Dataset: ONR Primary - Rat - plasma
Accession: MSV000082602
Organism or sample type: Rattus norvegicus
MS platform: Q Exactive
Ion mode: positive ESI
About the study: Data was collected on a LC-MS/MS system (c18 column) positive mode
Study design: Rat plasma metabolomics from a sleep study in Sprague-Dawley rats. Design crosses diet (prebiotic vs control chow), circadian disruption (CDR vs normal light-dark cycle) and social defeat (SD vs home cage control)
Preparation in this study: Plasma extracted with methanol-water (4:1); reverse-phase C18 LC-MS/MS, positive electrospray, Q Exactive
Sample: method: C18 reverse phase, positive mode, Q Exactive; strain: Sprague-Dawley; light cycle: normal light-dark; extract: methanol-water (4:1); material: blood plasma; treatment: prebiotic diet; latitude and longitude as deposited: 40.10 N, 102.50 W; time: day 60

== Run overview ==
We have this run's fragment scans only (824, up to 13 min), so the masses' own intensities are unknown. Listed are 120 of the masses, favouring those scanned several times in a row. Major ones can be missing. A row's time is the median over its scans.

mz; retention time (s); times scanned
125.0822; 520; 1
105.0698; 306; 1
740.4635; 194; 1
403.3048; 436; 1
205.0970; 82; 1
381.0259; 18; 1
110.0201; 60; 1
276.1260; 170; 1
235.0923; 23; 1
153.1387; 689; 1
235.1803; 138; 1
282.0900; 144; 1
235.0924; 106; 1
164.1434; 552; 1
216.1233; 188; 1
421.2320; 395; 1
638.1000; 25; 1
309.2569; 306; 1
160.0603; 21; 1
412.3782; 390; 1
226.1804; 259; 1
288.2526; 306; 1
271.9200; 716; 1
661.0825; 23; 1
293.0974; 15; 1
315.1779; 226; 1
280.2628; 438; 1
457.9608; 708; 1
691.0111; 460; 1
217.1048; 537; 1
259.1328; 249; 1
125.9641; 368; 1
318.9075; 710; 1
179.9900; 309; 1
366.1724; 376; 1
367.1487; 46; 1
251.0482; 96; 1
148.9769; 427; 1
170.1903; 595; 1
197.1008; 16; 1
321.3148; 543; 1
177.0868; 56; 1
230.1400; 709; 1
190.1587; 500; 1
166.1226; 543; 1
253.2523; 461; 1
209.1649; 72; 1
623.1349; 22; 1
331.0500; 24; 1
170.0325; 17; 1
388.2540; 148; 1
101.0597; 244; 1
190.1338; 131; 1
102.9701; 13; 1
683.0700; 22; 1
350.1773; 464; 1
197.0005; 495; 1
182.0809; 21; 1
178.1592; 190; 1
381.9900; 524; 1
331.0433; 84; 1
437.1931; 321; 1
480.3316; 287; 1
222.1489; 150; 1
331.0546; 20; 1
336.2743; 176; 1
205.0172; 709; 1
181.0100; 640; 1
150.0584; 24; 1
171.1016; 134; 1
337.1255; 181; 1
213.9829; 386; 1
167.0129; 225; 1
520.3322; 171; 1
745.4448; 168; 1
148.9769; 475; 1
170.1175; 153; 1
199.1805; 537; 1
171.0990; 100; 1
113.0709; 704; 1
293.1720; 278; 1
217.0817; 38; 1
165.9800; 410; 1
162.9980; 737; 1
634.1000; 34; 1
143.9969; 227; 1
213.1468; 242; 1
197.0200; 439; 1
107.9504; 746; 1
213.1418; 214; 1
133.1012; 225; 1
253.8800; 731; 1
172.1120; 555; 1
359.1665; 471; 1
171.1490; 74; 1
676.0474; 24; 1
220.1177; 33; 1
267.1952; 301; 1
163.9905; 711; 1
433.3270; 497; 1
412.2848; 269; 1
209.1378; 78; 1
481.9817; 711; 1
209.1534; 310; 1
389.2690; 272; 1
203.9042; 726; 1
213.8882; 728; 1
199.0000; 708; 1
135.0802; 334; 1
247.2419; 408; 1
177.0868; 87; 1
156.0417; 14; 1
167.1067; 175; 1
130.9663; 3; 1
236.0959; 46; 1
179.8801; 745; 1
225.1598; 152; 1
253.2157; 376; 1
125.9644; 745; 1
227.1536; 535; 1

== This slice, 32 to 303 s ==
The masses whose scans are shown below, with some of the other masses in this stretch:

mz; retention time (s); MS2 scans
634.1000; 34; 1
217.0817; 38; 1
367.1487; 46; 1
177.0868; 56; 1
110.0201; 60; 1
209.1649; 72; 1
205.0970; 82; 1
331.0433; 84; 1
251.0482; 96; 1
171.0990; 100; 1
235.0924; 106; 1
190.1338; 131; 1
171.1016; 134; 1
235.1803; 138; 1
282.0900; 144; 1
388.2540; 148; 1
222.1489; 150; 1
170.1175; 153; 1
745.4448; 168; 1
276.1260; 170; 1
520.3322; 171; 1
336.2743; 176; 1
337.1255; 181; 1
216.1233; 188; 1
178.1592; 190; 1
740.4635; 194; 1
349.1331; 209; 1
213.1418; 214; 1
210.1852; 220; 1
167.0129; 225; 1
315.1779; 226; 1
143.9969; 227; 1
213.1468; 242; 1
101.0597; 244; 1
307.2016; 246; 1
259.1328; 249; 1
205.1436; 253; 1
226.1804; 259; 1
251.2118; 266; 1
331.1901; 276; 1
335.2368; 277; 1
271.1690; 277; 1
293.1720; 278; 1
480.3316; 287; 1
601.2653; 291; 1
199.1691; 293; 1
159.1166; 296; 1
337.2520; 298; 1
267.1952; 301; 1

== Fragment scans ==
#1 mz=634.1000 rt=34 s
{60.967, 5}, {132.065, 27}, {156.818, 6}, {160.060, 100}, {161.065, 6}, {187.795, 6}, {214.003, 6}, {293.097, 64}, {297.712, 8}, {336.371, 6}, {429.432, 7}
By mass alone: 160.060 C6H10NO4+, 132.065 C5H10NO3+.

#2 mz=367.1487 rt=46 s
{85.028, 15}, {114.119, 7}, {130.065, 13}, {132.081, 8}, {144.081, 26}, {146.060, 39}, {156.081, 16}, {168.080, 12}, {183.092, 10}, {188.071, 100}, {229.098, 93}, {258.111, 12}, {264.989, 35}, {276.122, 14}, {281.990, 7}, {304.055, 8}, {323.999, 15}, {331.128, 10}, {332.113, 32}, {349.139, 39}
Likely 1-beta-D-Glucopyranosyl-L-tryptophan, NC(Cc1cn(C2OC(CO)C(O)C(O)C2O)c2ccccc12)C(=O)O or a close isomer (C17H22N2O7, [M+H]+). Estimated probability 0.84.
Annotated peaks: 349.139: C17H21N2O6+ (loss of H2O) | 332.113: C17H18NO6+ (loss of H2O + NH3) | 331.128: C17H19N2O5+ (loss of 2 H2O) | 276.122: C15H18NO4+ (loss of C2H5NO3) | 229.098: C13H13N2O2+ | 188.071: C11H10NO2+ | 183.092: C12H11N2+ | 156.081: C11H10N+ | 146.060: C9H8NO+ | 144.081: C10H10N+ | 132.081: C9H10N+ | 130.065: C9H8N+ | 85.028: C4H5O2+

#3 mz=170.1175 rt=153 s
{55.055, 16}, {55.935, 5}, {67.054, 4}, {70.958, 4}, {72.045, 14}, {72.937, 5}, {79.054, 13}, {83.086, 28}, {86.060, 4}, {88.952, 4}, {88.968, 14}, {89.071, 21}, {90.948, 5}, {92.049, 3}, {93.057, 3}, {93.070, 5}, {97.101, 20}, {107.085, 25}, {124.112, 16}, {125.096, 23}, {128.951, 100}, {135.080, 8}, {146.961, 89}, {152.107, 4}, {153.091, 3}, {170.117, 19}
Composition C9H16NO2+; not identified further.

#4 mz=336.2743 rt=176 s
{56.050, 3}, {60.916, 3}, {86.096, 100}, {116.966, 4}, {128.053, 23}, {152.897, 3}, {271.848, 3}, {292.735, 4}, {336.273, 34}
Tentative formulas, best first: C17H38NO5+ 0.45. By mass alone: 86.096 C5H12N+.

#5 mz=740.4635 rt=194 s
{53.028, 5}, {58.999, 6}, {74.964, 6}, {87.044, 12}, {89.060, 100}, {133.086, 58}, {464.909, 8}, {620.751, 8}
Likely HO-PEG16-OH, OCCOCCOCCOCCOCCOCCOCCOCCOCCOCCOCCOCCOCCOCCOCCOCCO (C32H66O17, [M+NH4]+). Estimated probability 0.82. Likely class: Organooxygen compounds.
Annotated peaks: 133.086: C6H13O3+ from *CCOCCOCCO | 89.060: C4H9O2+ from *CCOCCO | 87.044: C4H7O2+
Structure candidates for C32H66O17 [M+NH4]+, most likely first: 0.82 HO-PEG16-OH, OCCOCCOCCOCCOCCOCCOCCOCCOCCOCCOCCOCCOCCOCCOCCOCCO | 0.18 something else

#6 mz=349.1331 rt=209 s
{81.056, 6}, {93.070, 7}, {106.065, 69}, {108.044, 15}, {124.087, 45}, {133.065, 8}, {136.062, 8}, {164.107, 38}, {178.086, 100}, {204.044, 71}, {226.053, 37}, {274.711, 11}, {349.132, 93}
[M+H]+ of C16H20N4O3S; a weak lead is Cc1cc(C)nc(NS(=O)(=O)c2ccc(NC(=O)C(C)C)cc2)n1 or something close to it. Estimated probability 0.51.
Annotated peaks: 349.132: precursor | 226.053: C10H12NO3S+ | 178.086: C10H12NO2+ | 164.107: C10H14NO+ | 133.065: C9H9O+ | 124.087: C6H10N3+ | 108.044: C6H6NO+ | 106.065: C7H8N+ | 93.070: C7H9+

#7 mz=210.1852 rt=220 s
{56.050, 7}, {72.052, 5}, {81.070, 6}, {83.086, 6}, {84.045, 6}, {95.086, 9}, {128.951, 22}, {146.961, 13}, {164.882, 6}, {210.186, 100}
Best ion formula, uncertain: C13H24NO+.

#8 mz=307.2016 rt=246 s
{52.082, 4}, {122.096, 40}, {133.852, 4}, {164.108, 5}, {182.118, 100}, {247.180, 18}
Best ion formula, uncertain: C17H27N2O3+. Estimated probability 0.51.
Annotated peaks: 247.180: C15H23N2O+ (loss of C2H4O2) | 182.118: C10H16NO2+ | 164.108: C10H14NO+ | 122.096: C8H12N+

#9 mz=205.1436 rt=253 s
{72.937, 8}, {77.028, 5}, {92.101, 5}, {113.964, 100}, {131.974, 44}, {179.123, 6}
Likely inorganic or metal-containing ion. Estimated probability 0.80.

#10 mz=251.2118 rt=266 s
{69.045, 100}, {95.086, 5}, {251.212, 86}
Likely formula C15H26N2O ([M+H]+, ion C15H27N2O+). Estimated probability 0.80.
Annotated peaks: 251.212: precursor | 95.086: C7H11+ | 69.045: C3H5N2+

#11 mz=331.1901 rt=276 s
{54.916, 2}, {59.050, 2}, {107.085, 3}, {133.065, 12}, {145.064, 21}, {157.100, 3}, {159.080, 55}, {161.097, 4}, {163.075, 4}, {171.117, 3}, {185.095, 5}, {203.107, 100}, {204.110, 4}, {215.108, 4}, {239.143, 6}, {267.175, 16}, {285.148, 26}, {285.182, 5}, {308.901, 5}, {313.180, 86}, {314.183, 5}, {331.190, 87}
Composition C20H27O4+; not identified further. Estimated probability 1.00.
Annotated peaks: 331.190: precursor | 313.180: C20H25O3+ (loss of H2O) | 285.148: C18H21O3+ (loss of C2H6O) | 267.175: C19H23O+ (loss of CH2O2 + H2O) | 239.143: C17H19O+ (loss of C3H8O3) | 203.107: C13H15O2+ | 185.095: C13H13O+ | 161.097: C11H13O+ | 159.080: C11H11O+ | 145.064: C10H9O+ | 133.065: C9H9O+

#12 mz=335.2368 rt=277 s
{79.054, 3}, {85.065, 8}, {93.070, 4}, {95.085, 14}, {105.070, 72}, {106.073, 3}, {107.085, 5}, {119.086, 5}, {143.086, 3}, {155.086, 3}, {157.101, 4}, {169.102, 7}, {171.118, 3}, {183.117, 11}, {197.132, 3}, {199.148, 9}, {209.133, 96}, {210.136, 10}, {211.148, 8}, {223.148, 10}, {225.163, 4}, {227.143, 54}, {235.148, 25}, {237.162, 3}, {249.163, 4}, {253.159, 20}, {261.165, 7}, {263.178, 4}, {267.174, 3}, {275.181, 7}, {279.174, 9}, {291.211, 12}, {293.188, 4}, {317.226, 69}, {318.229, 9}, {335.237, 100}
Best ion formula, uncertain: C24H31O+. Estimated probability 0.85.
Annotated peaks: 335.237: precursor | 317.226: C24H29+ (loss of H2O) | 291.211: C22H27+ (loss of C2H4O) | 279.174: C20H23O+ (loss of C4H8) | 263.178: C20H23+ (loss of C4H8O) | 261.165: C20H21+ (loss of C4H10O) | 253.159: C18H21O+ (loss of C6H10) | 235.148: C18H19+ | 227.143: C16H19O+ | 225.163: C17H21+ | 223.148: C17H19+ | 211.148: C16H19+ | 209.133: C16H17+ | 199.148: C15H19+ | 183.117: C14H15+ | 169.102: C13H13+ | 157.101: C12H13+ | 119.086: C9H11+ | 107.085: C8H11+ | 105.070: C8H9+ | 95.085: C7H11+ | 93.070: C7H9+ | 85.065: C5H9O+

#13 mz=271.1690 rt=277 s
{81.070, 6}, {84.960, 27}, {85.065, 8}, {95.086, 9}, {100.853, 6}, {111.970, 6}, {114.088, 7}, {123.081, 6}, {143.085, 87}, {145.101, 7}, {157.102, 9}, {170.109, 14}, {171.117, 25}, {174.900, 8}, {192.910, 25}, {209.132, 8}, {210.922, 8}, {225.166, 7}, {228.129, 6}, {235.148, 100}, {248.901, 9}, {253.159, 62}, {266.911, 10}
Composition C18H23O2+; not identified further. Estimated probability 0.99.
Annotated peaks: 253.159: C18H21O+ (loss of H2O) | 235.148: C18H19+ (loss of 2 H2O) | 209.132: C16H17+ (loss of C2H6O2) | 171.117: C13H15+ | 170.109: C13H14+• | 157.102: C12H13+ | 145.101: C11H13+ | 143.085: C11H11+ | 123.081: C8H11O+ | 95.086: C7H11+ | 85.065: C5H9O+ | 81.070: C6H9+

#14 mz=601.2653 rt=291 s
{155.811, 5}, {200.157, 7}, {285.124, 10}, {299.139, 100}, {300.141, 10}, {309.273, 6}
Composition C33H37N4O7+; not identified further. Estimated probability 0.95.
Annotated peaks: 299.139: C17H19N2O3+ | 285.124: C16H17N2O3+

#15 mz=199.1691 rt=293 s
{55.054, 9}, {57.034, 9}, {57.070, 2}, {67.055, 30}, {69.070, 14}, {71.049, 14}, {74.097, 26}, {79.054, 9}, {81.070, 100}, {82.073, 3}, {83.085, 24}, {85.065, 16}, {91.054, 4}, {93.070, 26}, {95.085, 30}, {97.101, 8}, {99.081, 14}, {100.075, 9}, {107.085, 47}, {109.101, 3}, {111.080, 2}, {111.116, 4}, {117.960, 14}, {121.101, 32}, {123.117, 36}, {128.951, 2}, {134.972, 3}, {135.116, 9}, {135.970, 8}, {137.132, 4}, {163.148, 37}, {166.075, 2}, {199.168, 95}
Composition C12H23O2+; not identified further. Estimated probability 1.00.
Annotated peaks: 199.168: precursor | 163.148: C12H19+ (loss of 2 H2O) | 137.132: C10H17+ (loss of C2H6O2) | 135.116: C10H15+ | 123.117: C9H15+ (loss of C3H8O2) | 121.101: C9H13+ | 107.085: C8H11+ | 99.081: C6H11O+ | 97.101: C7H13+ | 95.085: C7H11+ | 93.070: C7H9+ | 85.065: C5H9O+ | 83.085: C6H11+ | 81.070: C6H9+ | 79.054: C6H7+ | 71.049: C4H7O+ | 69.070: C5H9+ | 67.055: C5H7+ | 57.034: C3H5O+ | 55.054: C4H7+

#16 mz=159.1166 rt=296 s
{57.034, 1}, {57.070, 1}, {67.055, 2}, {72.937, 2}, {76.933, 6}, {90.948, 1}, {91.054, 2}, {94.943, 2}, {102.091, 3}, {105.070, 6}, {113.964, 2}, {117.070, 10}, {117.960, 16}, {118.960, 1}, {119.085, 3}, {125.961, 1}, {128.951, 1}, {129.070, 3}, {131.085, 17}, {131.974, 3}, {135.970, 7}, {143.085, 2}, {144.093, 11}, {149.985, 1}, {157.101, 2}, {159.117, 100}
Composition C12H15+; not identified further. Estimated probability 1.00.
Annotated peaks: 159.117: precursor | 144.093: C11H12+• | 143.085: C11H11+ (loss of CH4) | 131.085: C10H11+ (loss of C2H4) | 129.070: C10H9+ (loss of C2H6) | 119.085: C9H11+ (loss of C3H4) | 117.070: C9H9+ (loss of C3H6) | 105.070: C8H9+ (loss of C4H6) | 91.054: C7H7+ (loss of C5H8) | 67.055: C5H7+ (loss of C7H8)

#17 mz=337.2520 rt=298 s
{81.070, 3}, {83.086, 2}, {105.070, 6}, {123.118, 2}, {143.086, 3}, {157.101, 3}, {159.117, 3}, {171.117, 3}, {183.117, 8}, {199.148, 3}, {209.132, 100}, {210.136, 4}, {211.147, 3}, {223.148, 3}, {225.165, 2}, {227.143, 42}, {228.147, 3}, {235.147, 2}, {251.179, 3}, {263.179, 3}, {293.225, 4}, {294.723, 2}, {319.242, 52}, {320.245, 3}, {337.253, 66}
Best ion formula, uncertain: C24H33O+. Estimated probability 0.84.
Annotated peaks: 337.253: precursor | 319.242: C24H31+ (loss of H2O) | 227.143: C16H19O+ | 209.132: C16H17+ | 183.117: C14H15+ | 105.070: C8H9+

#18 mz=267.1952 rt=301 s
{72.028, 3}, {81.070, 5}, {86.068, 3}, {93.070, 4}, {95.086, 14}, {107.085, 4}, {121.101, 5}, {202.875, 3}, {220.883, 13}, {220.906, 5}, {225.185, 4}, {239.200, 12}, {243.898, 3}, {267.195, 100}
Composition C16H27O3+; not identified further. Estimated probability 0.95.
Annotated peaks: 267.195: precursor | 239.200: C15H27O2+ (loss of CO) | 225.185: C14H25O2+ (loss of C2H2O) | 121.101: C9H13+ | 107.085: C8H11+ | 95.086: C7H11+ | 93.070: C7H9+ | 81.070: C6H9+

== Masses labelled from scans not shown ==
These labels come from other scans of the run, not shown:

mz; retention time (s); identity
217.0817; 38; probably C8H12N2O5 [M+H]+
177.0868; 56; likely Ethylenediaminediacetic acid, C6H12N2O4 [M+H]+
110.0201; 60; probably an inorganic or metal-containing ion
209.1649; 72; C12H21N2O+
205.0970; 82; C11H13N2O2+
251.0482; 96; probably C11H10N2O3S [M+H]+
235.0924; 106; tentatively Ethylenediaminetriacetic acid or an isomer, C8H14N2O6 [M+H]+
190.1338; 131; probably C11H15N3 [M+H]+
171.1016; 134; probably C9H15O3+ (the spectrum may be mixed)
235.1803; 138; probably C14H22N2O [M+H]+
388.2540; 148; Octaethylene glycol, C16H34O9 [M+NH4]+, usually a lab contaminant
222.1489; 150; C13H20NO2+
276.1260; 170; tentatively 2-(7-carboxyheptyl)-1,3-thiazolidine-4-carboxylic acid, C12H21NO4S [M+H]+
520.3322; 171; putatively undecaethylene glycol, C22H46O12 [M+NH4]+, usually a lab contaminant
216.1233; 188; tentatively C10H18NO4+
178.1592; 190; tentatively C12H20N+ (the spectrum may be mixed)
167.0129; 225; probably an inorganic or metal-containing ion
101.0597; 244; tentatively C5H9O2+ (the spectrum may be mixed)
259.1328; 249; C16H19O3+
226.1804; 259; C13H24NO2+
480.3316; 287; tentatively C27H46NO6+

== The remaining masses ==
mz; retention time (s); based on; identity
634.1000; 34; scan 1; not assigned
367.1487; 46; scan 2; likely 1-beta-D-Glucopyranosyl-L-tryptophan or an isomer, C17H22N2O7 [M+H]+
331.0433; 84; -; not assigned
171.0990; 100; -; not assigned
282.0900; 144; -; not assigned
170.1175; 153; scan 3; probably C9H16NO2+
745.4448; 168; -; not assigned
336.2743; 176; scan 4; not assigned
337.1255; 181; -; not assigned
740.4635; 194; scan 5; likely HO-PEG16-OH, C32H66O17 [M+NH4]+, usually a lab contaminant
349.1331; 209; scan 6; tentatively Cc1cc(C)nc(NS(=O)(=O)c2ccc(NC(=O)C(C)C)cc2)n1 or an isomer, C16H20N4O3S [M+H]+
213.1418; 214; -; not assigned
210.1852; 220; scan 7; tentatively C13H24NO+
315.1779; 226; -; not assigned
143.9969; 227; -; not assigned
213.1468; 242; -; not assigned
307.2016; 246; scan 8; tentatively C17H27N2O3+
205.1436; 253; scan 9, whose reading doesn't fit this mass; not assigned
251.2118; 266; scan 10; probably C15H26N2O [M+H]+
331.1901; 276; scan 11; C20H27O4+
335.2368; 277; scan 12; tentatively C24H31O+
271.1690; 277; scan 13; C18H23O2+
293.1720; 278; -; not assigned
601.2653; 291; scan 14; C33H37N4O7+
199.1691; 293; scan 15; C12H23O2+
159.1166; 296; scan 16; C12H15+
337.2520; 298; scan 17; tentatively C24H33O+
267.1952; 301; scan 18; C16H27O3+